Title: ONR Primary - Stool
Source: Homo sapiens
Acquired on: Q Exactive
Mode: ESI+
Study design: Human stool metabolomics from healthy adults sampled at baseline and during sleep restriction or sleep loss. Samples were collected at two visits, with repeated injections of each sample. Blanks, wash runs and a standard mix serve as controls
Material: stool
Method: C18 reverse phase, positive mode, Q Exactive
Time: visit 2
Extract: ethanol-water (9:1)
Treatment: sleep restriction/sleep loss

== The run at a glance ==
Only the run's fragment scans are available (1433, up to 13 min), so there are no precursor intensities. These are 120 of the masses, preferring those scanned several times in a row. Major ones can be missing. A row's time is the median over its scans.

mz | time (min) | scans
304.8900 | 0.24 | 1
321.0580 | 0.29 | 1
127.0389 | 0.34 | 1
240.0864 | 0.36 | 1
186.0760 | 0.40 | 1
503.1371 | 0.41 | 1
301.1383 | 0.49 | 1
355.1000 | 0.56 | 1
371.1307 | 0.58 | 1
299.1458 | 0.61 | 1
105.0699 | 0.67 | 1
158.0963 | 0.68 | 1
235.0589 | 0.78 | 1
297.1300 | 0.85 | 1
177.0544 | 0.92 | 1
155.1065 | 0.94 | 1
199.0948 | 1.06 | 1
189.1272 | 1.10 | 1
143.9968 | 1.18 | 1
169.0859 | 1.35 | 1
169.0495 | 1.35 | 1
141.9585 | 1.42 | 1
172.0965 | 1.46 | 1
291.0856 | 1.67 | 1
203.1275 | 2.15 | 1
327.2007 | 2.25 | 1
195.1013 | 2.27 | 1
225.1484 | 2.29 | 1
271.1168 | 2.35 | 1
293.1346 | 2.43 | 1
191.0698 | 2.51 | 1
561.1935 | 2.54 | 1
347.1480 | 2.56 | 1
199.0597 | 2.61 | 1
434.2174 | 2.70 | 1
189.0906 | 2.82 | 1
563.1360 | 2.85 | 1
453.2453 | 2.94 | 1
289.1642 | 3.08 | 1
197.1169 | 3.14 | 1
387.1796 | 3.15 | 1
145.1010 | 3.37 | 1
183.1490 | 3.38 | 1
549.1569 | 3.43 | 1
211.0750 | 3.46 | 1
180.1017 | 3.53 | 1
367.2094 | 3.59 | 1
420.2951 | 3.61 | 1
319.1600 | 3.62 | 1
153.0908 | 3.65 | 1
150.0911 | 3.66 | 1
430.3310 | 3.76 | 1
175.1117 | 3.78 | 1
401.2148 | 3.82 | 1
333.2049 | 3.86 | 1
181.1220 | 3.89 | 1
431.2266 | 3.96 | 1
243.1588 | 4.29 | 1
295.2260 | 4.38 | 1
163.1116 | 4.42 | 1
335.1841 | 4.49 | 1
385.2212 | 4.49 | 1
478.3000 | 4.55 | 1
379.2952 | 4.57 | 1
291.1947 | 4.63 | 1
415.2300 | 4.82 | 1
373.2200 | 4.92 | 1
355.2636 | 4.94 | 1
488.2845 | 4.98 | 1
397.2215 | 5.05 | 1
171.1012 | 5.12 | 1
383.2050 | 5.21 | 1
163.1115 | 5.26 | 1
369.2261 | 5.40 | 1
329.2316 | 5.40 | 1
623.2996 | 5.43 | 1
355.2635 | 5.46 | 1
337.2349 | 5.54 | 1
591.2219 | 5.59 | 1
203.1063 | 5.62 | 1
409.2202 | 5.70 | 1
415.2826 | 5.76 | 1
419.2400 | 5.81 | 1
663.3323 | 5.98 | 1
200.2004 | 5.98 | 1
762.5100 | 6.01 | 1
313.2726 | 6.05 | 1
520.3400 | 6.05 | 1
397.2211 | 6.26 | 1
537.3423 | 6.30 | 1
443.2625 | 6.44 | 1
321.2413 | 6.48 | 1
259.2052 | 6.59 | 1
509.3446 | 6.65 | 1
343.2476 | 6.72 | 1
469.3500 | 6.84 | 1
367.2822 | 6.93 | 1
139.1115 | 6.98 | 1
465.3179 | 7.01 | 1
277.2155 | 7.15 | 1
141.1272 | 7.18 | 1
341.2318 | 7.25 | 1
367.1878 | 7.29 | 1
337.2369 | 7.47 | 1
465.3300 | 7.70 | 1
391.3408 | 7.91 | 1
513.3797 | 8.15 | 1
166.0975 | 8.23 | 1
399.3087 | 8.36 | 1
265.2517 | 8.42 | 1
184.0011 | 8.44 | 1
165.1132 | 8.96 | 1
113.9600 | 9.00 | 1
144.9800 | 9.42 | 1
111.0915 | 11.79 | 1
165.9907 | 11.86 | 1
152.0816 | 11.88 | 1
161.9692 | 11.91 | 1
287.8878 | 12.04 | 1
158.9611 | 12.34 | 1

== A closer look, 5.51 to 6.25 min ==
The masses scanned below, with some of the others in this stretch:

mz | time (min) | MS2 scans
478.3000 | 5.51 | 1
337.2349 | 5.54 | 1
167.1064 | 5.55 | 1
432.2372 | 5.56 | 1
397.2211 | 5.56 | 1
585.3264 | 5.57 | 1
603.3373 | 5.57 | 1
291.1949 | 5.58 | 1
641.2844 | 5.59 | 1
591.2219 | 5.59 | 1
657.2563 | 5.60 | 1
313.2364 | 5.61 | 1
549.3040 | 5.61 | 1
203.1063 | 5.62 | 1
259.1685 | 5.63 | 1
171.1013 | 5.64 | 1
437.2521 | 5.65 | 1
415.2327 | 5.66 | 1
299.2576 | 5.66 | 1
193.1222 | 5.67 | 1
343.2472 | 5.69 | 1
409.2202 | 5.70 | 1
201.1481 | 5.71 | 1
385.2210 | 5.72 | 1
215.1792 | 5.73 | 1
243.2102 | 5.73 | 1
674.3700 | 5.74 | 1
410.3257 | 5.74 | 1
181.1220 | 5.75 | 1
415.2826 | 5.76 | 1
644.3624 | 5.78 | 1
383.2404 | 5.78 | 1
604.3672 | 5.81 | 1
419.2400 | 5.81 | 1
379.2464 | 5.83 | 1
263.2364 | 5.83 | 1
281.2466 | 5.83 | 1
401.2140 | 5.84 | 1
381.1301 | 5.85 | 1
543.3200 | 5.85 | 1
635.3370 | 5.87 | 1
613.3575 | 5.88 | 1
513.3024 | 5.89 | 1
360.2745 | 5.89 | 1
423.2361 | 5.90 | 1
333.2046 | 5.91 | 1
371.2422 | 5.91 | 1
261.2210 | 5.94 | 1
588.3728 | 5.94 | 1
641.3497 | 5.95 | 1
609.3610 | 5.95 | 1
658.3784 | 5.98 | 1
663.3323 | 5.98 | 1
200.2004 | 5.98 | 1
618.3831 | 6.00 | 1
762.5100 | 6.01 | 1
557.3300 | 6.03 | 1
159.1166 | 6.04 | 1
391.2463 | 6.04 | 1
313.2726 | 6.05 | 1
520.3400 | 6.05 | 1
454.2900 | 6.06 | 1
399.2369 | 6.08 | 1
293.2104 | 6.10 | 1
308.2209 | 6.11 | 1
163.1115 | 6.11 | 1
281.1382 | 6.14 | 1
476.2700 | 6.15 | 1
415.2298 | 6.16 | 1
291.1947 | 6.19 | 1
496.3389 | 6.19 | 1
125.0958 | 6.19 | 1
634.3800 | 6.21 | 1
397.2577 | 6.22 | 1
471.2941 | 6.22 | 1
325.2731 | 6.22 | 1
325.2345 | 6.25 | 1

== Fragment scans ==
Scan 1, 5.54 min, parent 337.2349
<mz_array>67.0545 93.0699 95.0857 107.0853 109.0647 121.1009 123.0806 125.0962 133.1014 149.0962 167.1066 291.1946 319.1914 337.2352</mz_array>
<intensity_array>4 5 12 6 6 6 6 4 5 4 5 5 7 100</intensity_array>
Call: Ion formula probably C18H34NaO4+. The call may need more than this one scan. (p = 0.50).
Assigned peaks: 337.2352 = C18H34NaO4+ (precursor); 167.1066 = C10H15O2+; 149.0962 = C10H13O+; 133.1014 = C10H13+; 125.0962 = C8H13O+; 123.0806 = C8H11O+; 121.1009 = C9H13+; 109.0647 = C7H9O+; 107.0853 = C8H11+; 95.0857 = C7H11+; 93.0699 = C7H9+; 67.0545 = C5H7+

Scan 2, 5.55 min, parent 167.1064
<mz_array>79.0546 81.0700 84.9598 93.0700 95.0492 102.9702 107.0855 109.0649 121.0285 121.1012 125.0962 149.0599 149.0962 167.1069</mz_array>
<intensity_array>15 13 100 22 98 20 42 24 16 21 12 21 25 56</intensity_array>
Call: Ion formula C10H15O2+; adduct and structure open. (p = 1.00).
Assigned peaks: 167.1069 = C10H15O2+ (precursor); 149.0962 = C10H13O+; 125.0962 = C8H13O+; 121.1012 = C9H13+; 109.0649 = C7H9O+; 107.0855 = C8H11+; 95.0492 = C6H7O+; 93.0700 = C7H9+; 81.0700 = C6H9+; 79.0546 = C6H7+

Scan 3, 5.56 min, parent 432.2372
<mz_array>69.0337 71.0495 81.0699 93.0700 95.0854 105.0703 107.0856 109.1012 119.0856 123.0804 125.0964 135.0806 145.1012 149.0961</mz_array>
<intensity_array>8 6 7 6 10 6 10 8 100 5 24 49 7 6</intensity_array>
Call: [M+NH4]+ of C24H30O6; a weak lead is Eplerenone, COC(=O)C1C=C2CC(=O)CCC2(C)C23OC2CC2(C)C(CCC24CCC(=O)O4)C13 or something close to it. (p = 0.55).
Assigned peaks: 149.0961 = C10H13O+; 145.1012 = C11H13+; 135.0806 = C9H11O+; 125.0964 = C8H13O+; 123.0804 = C8H11O+; 119.0856 = C9H11+; 109.1012 = C8H13+; 107.0856 = C8H11+; 105.0703 = C8H9+; 95.0854 = C7H11+; 93.0700 = C7H9+; 81.0699 = C6H9+; 71.0495 = C4H7O+; 69.0337 = C4H5O+
Candidates for C24H30O6 [M+NH4]+, with the chance of each: Eplerenone, COC(=O)C1C=C2CC(=O)CCC2(C)C23OC2CC2(C)C(CCC24CCC(=O)O4)C13 (0.49); other (0.51)

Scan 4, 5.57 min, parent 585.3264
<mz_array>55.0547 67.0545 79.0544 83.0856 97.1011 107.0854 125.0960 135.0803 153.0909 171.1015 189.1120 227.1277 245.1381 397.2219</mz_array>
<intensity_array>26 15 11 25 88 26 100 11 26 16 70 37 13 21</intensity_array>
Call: Ion formula probably C30H49O11+. (p = 0.88).
Assigned peaks: 397.2219 = C21H33O7+; 245.1381 = C12H21O5+; 227.1277 = C12H19O4+; 189.1120 = C9H17O4+; 171.1015 = C9H15O3+; 153.0909 = C9H13O2+; 135.0803 = C9H11O+; 125.0960 = C8H13O+; 107.0854 = C8H11+; 97.1011 = C7H13+; 83.0856 = C6H11+; 79.0544 = C6H7+; 67.0545 = C5H7+; 55.0547 = C4H7+

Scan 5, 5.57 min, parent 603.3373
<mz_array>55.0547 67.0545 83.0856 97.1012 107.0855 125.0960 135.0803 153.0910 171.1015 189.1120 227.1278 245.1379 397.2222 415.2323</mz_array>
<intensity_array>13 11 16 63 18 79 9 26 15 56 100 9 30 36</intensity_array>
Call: Ion formula probably C30H51O12+.
Assigned peaks: 415.2323 = C21H35O8+; 397.2222 = C21H33O7+; 245.1379 = C12H21O5+; 227.1278 = C12H19O4+; 189.1120 = C9H17O4+; 171.1015 = C9H15O3+; 153.0910 = C9H13O2+; 135.0803 = C9H11O+; 125.0960 = C8H13O+; 107.0855 = C8H11+; 97.1012 = C7H13+; 83.0856 = C6H11+; 67.0545 = C5H7+; 55.0547 = C4H7+

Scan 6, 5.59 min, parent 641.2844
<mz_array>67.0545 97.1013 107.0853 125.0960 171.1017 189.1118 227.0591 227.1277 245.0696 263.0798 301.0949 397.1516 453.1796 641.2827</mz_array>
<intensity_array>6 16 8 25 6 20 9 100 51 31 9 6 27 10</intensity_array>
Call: By mass alone: 171.1017 C9H15O3+, 125.0960 C8H13O+, 107.0853 C8H11+, 97.1013 C7H13+, 67.0545 C5H7+. Formula candidates: C29H45N4O10S+ 0.10.

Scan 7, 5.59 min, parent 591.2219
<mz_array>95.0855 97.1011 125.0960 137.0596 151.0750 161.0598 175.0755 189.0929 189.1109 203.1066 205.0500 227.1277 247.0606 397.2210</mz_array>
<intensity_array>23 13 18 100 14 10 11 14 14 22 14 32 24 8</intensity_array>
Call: Formula candidates: C33H35O10+ 0.80. Top candidate: [M+H]+ of C33H34O10. Under C33H35O10+: fragment formulas: 247.0606 C13H11O5+, 227.1277 C12H19O4+, 205.0500 C11H9O4+, 203.1066 C13H15O2+, 175.0755 C11H11O2+, 161.0598 C10H9O2+, 151.0750 C9H11O2+, 137.0596 C8H9O2+, 125.0960 C8H13O+, 97.1011 C7H13+, 95.0855 C7H11+.

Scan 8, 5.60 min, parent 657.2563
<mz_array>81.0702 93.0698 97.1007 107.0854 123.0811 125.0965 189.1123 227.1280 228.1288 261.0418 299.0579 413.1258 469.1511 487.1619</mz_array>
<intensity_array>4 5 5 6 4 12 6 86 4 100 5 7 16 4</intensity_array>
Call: By mass alone: 125.0965 C8H13O+, 107.0854 C8H11+, 97.1007 C7H13+. Formula candidates: C38H38N2NaO7+ 0.09.

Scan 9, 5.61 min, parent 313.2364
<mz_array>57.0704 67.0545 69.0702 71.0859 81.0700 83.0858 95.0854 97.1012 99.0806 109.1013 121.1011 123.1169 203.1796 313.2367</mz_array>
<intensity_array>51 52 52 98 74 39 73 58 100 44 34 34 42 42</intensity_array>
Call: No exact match. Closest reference: MG 16:1 ([M+H-H2O]+ 311.2581), shifted by +1.9793 (+O -CH2). 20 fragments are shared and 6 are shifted. Ion formula C18H33O4+. The formula is firmer than the structure.
Assigned peaks: 313.2367 = C18H33O4+ (precursor); 123.1169 = C9H15+; 121.1011 = C9H13+; 109.1013 = C8H13+; 99.0806 = C6H11O+; 97.1012 = C7H13+; 95.0854 = C7H11+; 83.0858 = C6H11+; 81.0700 = C6H9+; 71.0859 = C5H11+; 69.0702 = C5H9+; 67.0545 = C5H7+; 57.0704 = C4H9+

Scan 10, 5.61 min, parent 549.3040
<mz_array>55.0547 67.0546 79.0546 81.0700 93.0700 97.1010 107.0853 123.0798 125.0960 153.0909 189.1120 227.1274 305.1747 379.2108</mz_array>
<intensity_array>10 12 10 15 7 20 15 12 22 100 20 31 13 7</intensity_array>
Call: Formula candidates: C30H45O9+ 0.73. Under C30H45O9+: fragment formulas: 379.2108 C21H31O6+, 305.1747 C18H25O4+, 227.1274 C12H19O4+, 189.1120 C9H17O4+, 153.0909 C9H13O2+, 125.0960 C8H13O+, 123.0798 C8H11O+, 107.0853 C8H11+, 97.1010 C7H13+, 93.0700 C7H9+, 81.0700 C6H9+, 79.0546 C6H7+, 67.0546 C5H7+, 55.0547 C4H7+.

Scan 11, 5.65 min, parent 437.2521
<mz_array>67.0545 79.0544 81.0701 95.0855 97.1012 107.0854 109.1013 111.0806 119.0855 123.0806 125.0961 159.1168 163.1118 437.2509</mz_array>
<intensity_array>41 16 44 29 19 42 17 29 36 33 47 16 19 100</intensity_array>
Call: Formula candidates: C24H37O7+ 0.78. Under C24H37O7+: assigned ions: 163.1118 C11H15O+, 159.1168 C12H15+, 125.0961 C8H13O+, 123.0806 C8H11O+, 119.0855 C9H11+, 111.0806 C7H11O+, 109.1013 C8H13+, 107.0854 C8H11+, 97.1012 C7H13+, 95.0855 C7H11+, 81.0701 C6H9+, 79.0544 C6H7+, 67.0545 C5H7+. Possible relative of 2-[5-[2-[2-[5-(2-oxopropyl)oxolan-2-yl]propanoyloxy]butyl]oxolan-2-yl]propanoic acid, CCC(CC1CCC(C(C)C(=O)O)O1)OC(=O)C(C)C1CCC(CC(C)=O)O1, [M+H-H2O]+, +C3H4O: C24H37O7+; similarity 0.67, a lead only.

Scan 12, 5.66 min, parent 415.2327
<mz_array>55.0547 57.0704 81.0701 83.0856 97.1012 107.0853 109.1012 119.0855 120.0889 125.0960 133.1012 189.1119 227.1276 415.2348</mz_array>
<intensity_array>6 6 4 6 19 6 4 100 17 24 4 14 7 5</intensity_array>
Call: Ion formula probably C21H35O8+. A better scan would help confirm this. (p = 0.87).
Assigned peaks: 415.2348 = C21H35O8+ (precursor); 227.1276 = C12H19O4+; 189.1119 = C9H17O4+; 133.1012 = C10H13+; 125.0960 = C8H13O+; 119.0855 = C9H11+; 109.1012 = C8H13+; 107.0853 = C8H11+; 97.1012 = C7H13+; 83.0856 = C6H11+; 81.0701 = C6H9+; 57.0704 = C4H9+; 55.0547 = C4H7+

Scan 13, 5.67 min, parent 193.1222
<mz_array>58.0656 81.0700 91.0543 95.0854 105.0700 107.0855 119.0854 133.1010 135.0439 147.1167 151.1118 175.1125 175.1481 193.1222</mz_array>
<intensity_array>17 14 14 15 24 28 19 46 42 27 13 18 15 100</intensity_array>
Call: [M+H-H2O]+ of C12H18O3; a weak lead is Jasmonic acid, CCC=CCC1C(=O)CCC1CC(=O)O or something close to it. (p = 0.64).
Assigned peaks: 193.1222 = C12H17O2+ (precursor); 175.1125 = C12H15O+; 151.1118 = C10H15O+; 147.1167 = C11H15+; 135.0439 = C8H7O2+; 133.1010 = C10H13+; 119.0854 = C9H11+; 107.0855 = C8H11+; 105.0700 = C8H9+; 95.0854 = C7H11+; 91.0543 = C7H7+; 81.0700 = C6H9+
Candidates for C12H18O3 [M+H-H2O]+, with the chance of each: Jasmonic acid, CCC=CCC1C(=O)CCC1CC(=O)O (0.19); other (0.81)

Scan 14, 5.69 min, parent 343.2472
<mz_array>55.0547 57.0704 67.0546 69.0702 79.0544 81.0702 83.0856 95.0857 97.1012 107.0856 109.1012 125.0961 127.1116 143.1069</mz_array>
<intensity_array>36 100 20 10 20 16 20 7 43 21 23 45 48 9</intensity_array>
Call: Ion formula probably C19H35O5+.
Assigned peaks: 143.1069 = C8H15O2+; 127.1116 = C8H15O+; 125.0961 = C8H13O+; 109.1012 = C8H13+; 107.0856 = C8H11+; 97.1012 = C7H13+; 95.0857 = C7H11+; 83.0856 = C6H11+; 81.0702 = C6H9+; 79.0544 = C6H7+; 69.0702 = C5H9+; 67.0546 = C5H7+; 57.0704 = C4H9+; 55.0547 = C4H7+

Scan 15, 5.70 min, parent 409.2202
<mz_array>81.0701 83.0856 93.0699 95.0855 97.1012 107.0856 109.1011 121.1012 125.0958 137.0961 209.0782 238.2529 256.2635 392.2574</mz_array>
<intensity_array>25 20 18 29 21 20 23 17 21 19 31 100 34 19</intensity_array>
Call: Ion formula probably C20H34NaO7+. A better scan would help confirm this. (p = 0.64).
Assigned peaks: 209.0782 = C9H14NaO4+; 137.0961 = C9H13O+; 125.0958 = C8H13O+; 121.1012 = C9H13+; 109.1011 = C8H13+; 107.0856 = C8H11+; 97.1012 = C7H13+; 95.0855 = C7H11+; 93.0699 = C7H9+; 83.0856 = C6H11+; 81.0701 = C6H9+

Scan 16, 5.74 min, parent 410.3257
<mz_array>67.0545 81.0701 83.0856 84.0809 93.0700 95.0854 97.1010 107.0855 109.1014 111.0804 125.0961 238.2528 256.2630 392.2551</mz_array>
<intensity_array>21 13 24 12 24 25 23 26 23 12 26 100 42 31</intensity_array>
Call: Ion formula C24H44NO4+; adduct and structure open. (p = 0.99).
Assigned peaks: 256.2630 = C16H34NO+; 238.2528 = C16H32N+; 125.0961 = C8H13O+; 111.0804 = C7H11O+; 109.1014 = C8H13+; 107.0855 = C8H11+; 97.1010 = C7H13+; 95.0854 = C7H11+; 93.0700 = C7H9+; 83.0856 = C6H11+; 81.0701 = C6H9+; 67.0545 = C5H7+

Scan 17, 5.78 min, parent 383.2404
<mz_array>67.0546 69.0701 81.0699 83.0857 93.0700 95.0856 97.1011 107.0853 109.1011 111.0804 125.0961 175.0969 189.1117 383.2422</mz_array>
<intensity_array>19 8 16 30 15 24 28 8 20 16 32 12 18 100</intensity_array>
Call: Ion formula probably C21H35O6+. (p = 0.63).
Assigned peaks: 383.2422 = C21H35O6+ (precursor); 189.1117 = C9H17O4+; 175.0969 = C8H15O4+; 125.0961 = C8H13O+; 111.0804 = C7H11O+; 109.1011 = C8H13+; 107.0853 = C8H11+; 97.1011 = C7H13+; 95.0856 = C7H11+; 93.0700 = C7H9+; 83.0857 = C6H11+; 81.0699 = C6H9+; 69.0701 = C5H9+; 67.0546 = C5H7+

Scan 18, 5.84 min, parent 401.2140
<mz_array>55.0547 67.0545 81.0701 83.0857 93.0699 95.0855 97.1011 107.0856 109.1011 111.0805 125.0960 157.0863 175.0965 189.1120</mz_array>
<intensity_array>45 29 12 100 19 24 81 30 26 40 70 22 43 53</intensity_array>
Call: Ion formula C18H34NaO8+; adduct and structure open. This ion alone may not settle the call. (p = 0.93).
Assigned peaks: 189.1120 = C9H17O4+; 175.0965 = C8H15O4+; 157.0863 = C8H13O3+; 125.0960 = C8H13O+; 111.0805 = C7H11O+; 109.1011 = C8H13+; 107.0856 = C8H11+; 97.1011 = C7H13+; 95.0855 = C7H11+; 93.0699 = C7H9+; 83.0857 = C6H11+; 81.0701 = C6H9+; 67.0545 = C5H7+; 55.0547 = C4H7+

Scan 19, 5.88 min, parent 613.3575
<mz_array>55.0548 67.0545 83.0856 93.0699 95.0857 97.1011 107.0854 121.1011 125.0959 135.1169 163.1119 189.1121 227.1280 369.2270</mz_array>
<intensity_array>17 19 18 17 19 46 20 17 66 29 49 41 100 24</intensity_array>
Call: Ion C32H53O11+, likely [M+H]+ of C32H52O11; structure open. (p = 0.91).
Assigned peaks: 369.2270 = C20H33O6+; 227.1280 = C12H19O4+; 189.1121 = C9H17O4+; 163.1119 = C11H15O+; 135.1169 = C10H15+; 125.0959 = C8H13O+; 121.1011 = C9H13+; 107.0854 = C8H11+; 97.1011 = C7H13+; 95.0857 = C7H11+; 93.0699 = C7H9+; 83.0856 = C6H11+; 67.0545 = C5H7+; 55.0548 = C4H7+

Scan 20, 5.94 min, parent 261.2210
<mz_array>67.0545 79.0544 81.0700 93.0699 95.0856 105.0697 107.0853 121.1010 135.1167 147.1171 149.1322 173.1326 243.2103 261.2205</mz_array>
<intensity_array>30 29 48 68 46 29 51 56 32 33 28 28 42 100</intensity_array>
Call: Ion formula C18H29O+; adduct and structure open. (p = 1.00).
Assigned peaks: 261.2205 = C18H29O+ (precursor); 243.2103 = C18H27+; 173.1326 = C13H17+; 149.1322 = C11H17+; 147.1171 = C11H15+; 135.1167 = C10H15+; 121.1010 = C9H13+; 107.0853 = C8H11+; 105.0697 = C8H9+; 95.0856 = C7H11+; 93.0699 = C7H9+; 81.0700 = C6H9+; 79.0544 = C6H7+; 67.0545 = C5H7+

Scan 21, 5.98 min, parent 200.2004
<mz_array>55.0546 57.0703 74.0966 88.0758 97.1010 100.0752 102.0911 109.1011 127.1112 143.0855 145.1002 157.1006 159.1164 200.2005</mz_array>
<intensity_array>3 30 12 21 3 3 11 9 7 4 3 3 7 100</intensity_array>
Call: Ion C12H26NO+, likely [M+H]+ of C12H25NO; structure open. (p = 0.94). Class: Fatty Acyls.
Assigned peaks: 200.2005 = C12H26NO+ (precursor); 127.1112 = C8H15O+; 109.1011 = C8H13+; 102.0911 = C5H12NO+; 100.0752 = C5H10NO+; 97.1010 = C7H13+; 88.0758 = C4H10NO+; 74.0966 = C4H12N+; 57.0703 = C4H9+; 55.0546 = C4H7+
Candidates for C12H25NO [M+H]+, with the chance of each: Dodecanamide, CCCCCCCCCCCC(N)=O (0.38); N,N-Dimethyldecanamide, CCCCCCCCCC(=O)N(C)C (0.06); other (0.56)

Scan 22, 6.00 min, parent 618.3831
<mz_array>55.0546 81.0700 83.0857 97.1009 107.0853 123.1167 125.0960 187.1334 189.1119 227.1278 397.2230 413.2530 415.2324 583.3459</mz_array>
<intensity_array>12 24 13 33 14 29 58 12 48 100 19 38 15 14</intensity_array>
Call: Ion formula probably C31H56NO11+.
Assigned peaks: 583.3459 = C31H51O10+; 415.2324 = C21H35O8+; 413.2530 = C22H37O7+; 397.2230 = C21H33O7+; 227.1278 = C12H19O4+; 189.1119 = C9H17O4+; 187.1334 = C10H19O3+; 125.0960 = C8H13O+; 123.1167 = C9H15+; 107.0853 = C8H11+; 97.1009 = C7H13+; 83.0857 = C6H11+; 81.0700 = C6H9+; 55.0546 = C4H7+

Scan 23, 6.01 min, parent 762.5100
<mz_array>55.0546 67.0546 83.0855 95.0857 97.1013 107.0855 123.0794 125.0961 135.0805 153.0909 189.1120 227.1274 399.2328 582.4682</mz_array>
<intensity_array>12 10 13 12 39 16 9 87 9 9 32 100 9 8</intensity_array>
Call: By mass alone: 135.0805 C9H11O+, 125.0961 C8H13O+, 107.0855 C8H11+, 97.1013 C7H13+, 95.0857 C7H11+, 83.0855 C6H11+, 67.0546 C5H7+, 55.0546 C4H7+.

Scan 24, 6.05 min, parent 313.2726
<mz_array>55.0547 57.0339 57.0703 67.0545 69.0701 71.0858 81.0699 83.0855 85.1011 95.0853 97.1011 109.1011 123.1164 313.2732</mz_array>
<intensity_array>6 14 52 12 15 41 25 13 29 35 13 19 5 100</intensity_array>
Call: Ion formula C19H37O3+; adduct and structure open. (p = 1.00).
Assigned peaks: 313.2732 = C19H37O3+ (precursor); 123.1164 = C9H15+; 109.1011 = C8H13+; 97.1011 = C7H13+; 95.0853 = C7H11+; 85.1011 = C6H13+; 83.0855 = C6H11+; 81.0699 = C6H9+; 71.0858 = C5H11+; 69.0701 = C5H9+; 67.0545 = C5H7+; 57.0703 = C4H9+; 57.0339 = C3H5O+; 55.0547 = C4H7+

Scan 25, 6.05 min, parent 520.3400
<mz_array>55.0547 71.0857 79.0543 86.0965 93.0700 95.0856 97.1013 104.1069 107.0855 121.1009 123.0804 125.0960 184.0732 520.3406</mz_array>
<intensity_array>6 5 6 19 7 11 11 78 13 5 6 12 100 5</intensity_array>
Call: lysophosphatidylcholine; LPC 18:2; C26H50NO7P; [M+H]+.
Assigned peaks: 520.3406 = C26H51NO7P+ (precursor); 184.0732 = C5H15NO4P+; 125.0960 = C8H13O+; 123.0804 = C8H11O+; 121.1009 = C9H13+; 107.0855 = C8H11+; 104.1069 = C5H14NO+; 97.1013 = C7H13+; 95.0856 = C7H11+; 93.0700 = C7H9+; 86.0965 = C5H12N+; 79.0543 = C6H7+; 71.0857 = C5H11+; 55.0547 = C4H7+

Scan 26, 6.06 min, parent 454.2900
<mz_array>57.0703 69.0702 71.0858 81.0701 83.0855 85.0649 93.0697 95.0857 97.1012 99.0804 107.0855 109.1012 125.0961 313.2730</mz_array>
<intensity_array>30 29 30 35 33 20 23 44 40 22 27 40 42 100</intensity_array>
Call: Fragments are those of a lysophosphatidylethanolamine. Mass fits LPE 16:0, C21H44NO7P, as [M+H]+.
Assigned peaks: 313.2730 = C19H37O3+; 125.0961 = C8H13O+; 109.1012 = C8H13+; 107.0855 = C8H11+; 99.0804 = C6H11O+; 97.1012 = C7H13+; 95.0857 = C7H11+; 93.0697 = C7H9+; 85.0649 = C5H9O+; 83.0855 = C6H11+; 81.0701 = C6H9+; 71.0858 = C5H11+; 69.0702 = C5H9+; 57.0703 = C4H9+

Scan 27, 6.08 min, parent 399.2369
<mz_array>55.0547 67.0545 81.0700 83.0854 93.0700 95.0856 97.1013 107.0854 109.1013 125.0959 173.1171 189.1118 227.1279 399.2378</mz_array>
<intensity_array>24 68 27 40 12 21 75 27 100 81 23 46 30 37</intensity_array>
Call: Ion formula C21H35O7+; adduct and structure open. (p = 0.94).
Assigned peaks: 399.2378 = C21H35O7+ (precursor); 227.1279 = C12H19O4+; 189.1118 = C9H17O4+; 173.1171 = C9H17O3+; 125.0959 = C8H13O+; 109.1013 = C8H13+; 107.0854 = C8H11+; 97.1013 = C7H13+; 95.0856 = C7H11+; 93.0700 = C7H9+; 83.0854 = C6H11+; 81.0700 = C6H9+; 67.0545 = C5H7+; 55.0547 = C4H7+

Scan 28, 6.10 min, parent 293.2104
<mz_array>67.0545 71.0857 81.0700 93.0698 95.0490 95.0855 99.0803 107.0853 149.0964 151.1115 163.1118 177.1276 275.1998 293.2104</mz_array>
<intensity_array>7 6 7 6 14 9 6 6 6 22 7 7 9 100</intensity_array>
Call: Ion formula C18H29O3+; adduct and structure open. (p = 1.00).
Assigned peaks: 293.2104 = C18H29O3+ (precursor); 275.1998 = C18H27O2+; 177.1276 = C12H17O+; 163.1118 = C11H15O+; 151.1115 = C10H15O+; 149.0964 = C10H13O+; 107.0853 = C8H11+; 99.0803 = C6H11O+; 95.0855 = C7H11+; 95.0490 = C6H7O+; 93.0698 = C7H9+; 81.0700 = C6H9+; 71.0857 = C5H11+; 67.0545 = C5H7+

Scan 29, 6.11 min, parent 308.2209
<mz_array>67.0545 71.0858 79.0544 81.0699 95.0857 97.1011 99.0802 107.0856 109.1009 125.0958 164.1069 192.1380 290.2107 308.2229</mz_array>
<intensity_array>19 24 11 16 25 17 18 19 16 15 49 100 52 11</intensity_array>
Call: Ion formula C18H30NO3+; adduct and structure open. (p = 0.99).
Assigned peaks: 308.2229 = C18H30NO3+ (precursor); 290.2107 = C18H28NO2+; 192.1380 = C12H18NO+; 164.1069 = C10H14NO+; 125.0958 = C8H13O+; 109.1009 = C8H13+; 107.0856 = C8H11+; 99.0802 = C6H11O+; 97.1011 = C7H13+; 95.0857 = C7H11+; 81.0699 = C6H9+; 79.0544 = C6H7+; 71.0858 = C5H11+; 67.0545 = C5H7+

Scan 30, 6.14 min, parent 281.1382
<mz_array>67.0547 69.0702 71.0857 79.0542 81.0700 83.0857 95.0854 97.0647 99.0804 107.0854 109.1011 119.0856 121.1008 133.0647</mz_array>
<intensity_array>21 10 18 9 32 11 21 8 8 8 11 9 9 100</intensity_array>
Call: Ion C15H21O5+, likely [M+H]+ of C15H20O5; structure open. (p = 0.84).
Assigned peaks: 133.0647 = C9H9O+; 121.1008 = C9H13+; 119.0856 = C9H11+; 109.1011 = C8H13+; 107.0854 = C8H11+; 99.0804 = C6H11O+; 97.0647 = C6H9O+; 95.0854 = C7H11+; 83.0857 = C6H11+; 81.0700 = C6H9+; 79.0542 = C6H7+; 71.0857 = C5H11+; 69.0702 = C5H9+; 67.0547 = C5H7+

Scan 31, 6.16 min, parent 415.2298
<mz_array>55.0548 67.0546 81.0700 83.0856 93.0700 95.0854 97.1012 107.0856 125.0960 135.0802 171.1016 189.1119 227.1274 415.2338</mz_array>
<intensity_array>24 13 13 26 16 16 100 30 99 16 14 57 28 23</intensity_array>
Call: Ion formula C21H35O8+; adduct and structure open. (p = 0.94).
Assigned peaks: 415.2338 = C21H35O8+ (precursor); 227.1274 = C12H19O4+; 189.1119 = C9H17O4+; 171.1016 = C9H15O3+; 135.0802 = C9H11O+; 125.0960 = C8H13O+; 107.0856 = C8H11+; 97.1012 = C7H13+; 95.0854 = C7H11+; 93.0700 = C7H9+; 83.0856 = C6H11+; 81.0700 = C6H9+; 67.0546 = C5H7+; 55.0548 = C4H7+

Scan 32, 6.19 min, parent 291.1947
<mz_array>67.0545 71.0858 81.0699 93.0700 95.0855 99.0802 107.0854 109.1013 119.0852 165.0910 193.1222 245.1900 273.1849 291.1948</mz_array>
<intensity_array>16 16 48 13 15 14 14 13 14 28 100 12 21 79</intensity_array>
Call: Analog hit: FA 18:3;O | [M+H-H2O]+ | delta +13.9793 | +O -H2. 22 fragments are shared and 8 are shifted. Ion formula C18H27O3+. Treat the relationship as a lead only.
Assigned peaks: 291.1948 = C18H27O3+ (precursor); 273.1849 = C18H25O2+; 193.1222 = C12H17O2+; 165.0910 = C10H13O2+; 119.0852 = C9H11+; 109.1013 = C8H13+; 107.0854 = C8H11+; 99.0802 = C6H11O+; 95.0855 = C7H11+; 93.0700 = C7H9+; 81.0699 = C6H9+; 71.0858 = C5H11+; 67.0545 = C5H7+

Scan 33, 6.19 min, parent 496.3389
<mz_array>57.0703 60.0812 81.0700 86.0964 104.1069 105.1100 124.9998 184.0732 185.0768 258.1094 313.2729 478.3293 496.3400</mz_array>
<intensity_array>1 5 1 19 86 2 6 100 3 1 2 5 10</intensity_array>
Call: Fragments are those of a lysophosphatidylcholine. Mass fits LPC 16:0, C24H50NO7P, as [M+H]+.
Assigned peaks: 496.3400 = C24H51NO7P+ (precursor); 478.3293 = C24H49NO6P+; 184.0732 = C5H15NO4P+; 124.9998 = C2H6O4P+; 104.1069 = C5H14NO+; 86.0964 = C5H12N+; 60.0812 = C3H10N+

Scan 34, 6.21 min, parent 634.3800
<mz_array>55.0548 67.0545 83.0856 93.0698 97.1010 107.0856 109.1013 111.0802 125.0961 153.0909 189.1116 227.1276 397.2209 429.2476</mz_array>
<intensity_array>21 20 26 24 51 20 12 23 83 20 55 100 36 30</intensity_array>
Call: Ion C31H56NO12+, likely [M+NH4]+ of C31H52O12; structure open. (p = 0.96).
Assigned peaks: 429.2476 = C22H37O8+; 397.2209 = C21H33O7+; 227.1276 = C12H19O4+; 189.1116 = C9H17O4+; 153.0909 = C9H13O2+; 125.0961 = C8H13O+; 111.0802 = C7H11O+; 109.1013 = C8H13+; 107.0856 = C8H11+; 97.1010 = C7H13+; 93.0698 = C7H9+; 83.0856 = C6H11+; 67.0545 = C5H7+; 55.0548 = C4H7+

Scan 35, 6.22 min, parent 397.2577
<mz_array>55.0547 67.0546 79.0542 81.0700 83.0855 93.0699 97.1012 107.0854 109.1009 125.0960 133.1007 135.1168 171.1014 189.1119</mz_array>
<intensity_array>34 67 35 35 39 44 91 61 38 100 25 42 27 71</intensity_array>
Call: Ion formula probably C22H37O6+. (p = 0.64).
Assigned peaks: 189.1119 = C9H17O4+; 171.1014 = C9H15O3+; 135.1168 = C10H15+; 133.1007 = C10H13+; 125.0960 = C8H13O+; 109.1009 = C8H13+; 107.0854 = C8H11+; 97.1012 = C7H13+; 93.0699 = C7H9+; 83.0855 = C6H11+; 81.0700 = C6H9+; 79.0542 = C6H7+; 67.0546 = C5H7+; 55.0547 = C4H7+

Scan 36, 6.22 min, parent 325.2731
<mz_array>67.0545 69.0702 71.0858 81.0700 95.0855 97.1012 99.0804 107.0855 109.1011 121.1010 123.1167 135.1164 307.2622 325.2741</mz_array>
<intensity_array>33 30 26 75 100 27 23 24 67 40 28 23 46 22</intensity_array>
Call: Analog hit: FA 16:1 | [M+H-H2O]+ | delta +88.0524 | +C4H8O2. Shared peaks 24, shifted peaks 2. Ion formula C20H37O3+. Treat the relationship as a lead only.
Assigned peaks: 325.2741 = C20H37O3+ (precursor); 307.2622 = C20H35O2+; 135.1164 = C10H15+; 123.1167 = C9H15+; 121.1010 = C9H13+; 109.1011 = C8H13+; 107.0855 = C8H11+; 99.0804 = C6H11O+; 97.1012 = C7H13+; 95.0855 = C7H11+; 81.0700 = C6H9+; 71.0858 = C5H11+; 69.0702 = C5H9+; 67.0545 = C5H7+

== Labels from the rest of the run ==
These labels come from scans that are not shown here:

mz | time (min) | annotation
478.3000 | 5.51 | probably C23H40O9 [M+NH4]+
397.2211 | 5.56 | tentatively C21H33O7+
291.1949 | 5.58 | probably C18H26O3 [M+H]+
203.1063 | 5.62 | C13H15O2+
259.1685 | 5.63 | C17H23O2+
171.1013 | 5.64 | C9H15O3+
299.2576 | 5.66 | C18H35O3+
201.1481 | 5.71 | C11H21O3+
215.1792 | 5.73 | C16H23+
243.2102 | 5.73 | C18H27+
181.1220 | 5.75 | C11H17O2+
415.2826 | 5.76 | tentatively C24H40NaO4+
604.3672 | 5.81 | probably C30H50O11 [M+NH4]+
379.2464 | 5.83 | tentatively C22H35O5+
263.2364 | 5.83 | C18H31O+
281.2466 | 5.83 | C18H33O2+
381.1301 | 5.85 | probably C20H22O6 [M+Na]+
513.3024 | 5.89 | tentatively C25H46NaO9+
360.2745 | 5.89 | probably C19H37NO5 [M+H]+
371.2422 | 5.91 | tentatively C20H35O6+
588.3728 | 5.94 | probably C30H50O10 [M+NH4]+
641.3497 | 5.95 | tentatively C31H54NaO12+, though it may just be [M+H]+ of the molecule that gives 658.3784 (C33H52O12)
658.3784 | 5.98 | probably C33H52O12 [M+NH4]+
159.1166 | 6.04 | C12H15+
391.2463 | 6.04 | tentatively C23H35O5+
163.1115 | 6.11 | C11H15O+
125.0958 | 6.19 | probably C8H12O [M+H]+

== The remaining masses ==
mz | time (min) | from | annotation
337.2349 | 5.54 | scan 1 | tentatively C18H34NaO4+
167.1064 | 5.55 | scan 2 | C10H15O2+
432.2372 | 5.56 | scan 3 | tentatively Eplerenone or an isomer, C24H30O6 [M+NH4]+
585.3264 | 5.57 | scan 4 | tentatively C30H49O11+
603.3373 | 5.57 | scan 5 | tentatively C30H51O12+
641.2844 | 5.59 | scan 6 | unassigned
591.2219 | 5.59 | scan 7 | unassigned
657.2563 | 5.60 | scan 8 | unassigned
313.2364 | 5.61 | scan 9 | C18H33O4+
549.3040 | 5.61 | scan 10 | unassigned
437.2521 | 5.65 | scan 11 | unassigned
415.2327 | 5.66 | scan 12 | tentatively C21H35O8+
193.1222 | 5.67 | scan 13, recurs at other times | tentatively Jasmonic acid or an isomer, C12H18O3 [M+H-H2O]+ (perhaps background, or a peak's tail)
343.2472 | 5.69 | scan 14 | tentatively C19H35O5+
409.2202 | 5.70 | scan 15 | tentatively C20H34NaO7+
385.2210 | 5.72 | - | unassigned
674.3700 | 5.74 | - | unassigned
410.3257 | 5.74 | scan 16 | C24H44NO4+
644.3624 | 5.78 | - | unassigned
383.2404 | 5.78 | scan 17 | tentatively C21H35O6+
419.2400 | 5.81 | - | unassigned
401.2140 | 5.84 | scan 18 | probably C18H34NaO8+
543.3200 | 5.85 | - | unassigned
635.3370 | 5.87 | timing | probably [M+Na]+ of the molecule that gives 613.3575 (C32H52O11)
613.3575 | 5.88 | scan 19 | probably C32H52O11 [M+H]+
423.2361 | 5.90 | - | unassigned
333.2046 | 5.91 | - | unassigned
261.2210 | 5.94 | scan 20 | C18H29O+
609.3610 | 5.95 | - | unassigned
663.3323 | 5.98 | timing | probably [M+Na]+ of the molecule that gives 658.3784 (C33H52O12)
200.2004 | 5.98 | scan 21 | probably C12H25NO [M+H]+
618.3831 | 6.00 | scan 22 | tentatively C31H56NO11+
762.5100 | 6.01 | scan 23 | unassigned
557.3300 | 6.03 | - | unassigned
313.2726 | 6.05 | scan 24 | C19H37O3+
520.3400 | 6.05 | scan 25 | LPC 18:2, C26H50NO7P [M+H]+
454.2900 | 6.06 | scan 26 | LPE 16:0, C21H44NO7P [M+H]+
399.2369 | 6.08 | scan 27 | C21H35O7+
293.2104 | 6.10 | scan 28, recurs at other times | C18H29O3+ (perhaps background, or a peak's tail)
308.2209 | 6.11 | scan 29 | C18H30NO3+
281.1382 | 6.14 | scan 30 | probably C15H20O5 [M+H]+
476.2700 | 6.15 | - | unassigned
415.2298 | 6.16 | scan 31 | C21H35O8+
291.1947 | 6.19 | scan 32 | C18H27O3+
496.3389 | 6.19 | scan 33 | LPC 16:0, C24H50NO7P [M+H]+
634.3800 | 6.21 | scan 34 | probably C31H52O12 [M+NH4]+
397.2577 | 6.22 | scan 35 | tentatively C22H37O6+
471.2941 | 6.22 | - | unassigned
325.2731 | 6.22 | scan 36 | C20H37O3+
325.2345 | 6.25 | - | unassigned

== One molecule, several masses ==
- At 5.88 min, 2 masses probably come from one molecule, C32H52O11: 613.3575 [M+H]+ and 635.3370 [M+Na]+.
- At 5.98 min, 2 masses probably come from one molecule, C33H52O12: 658.3784 [M+NH4]+ and 663.3323 [M+Na]+.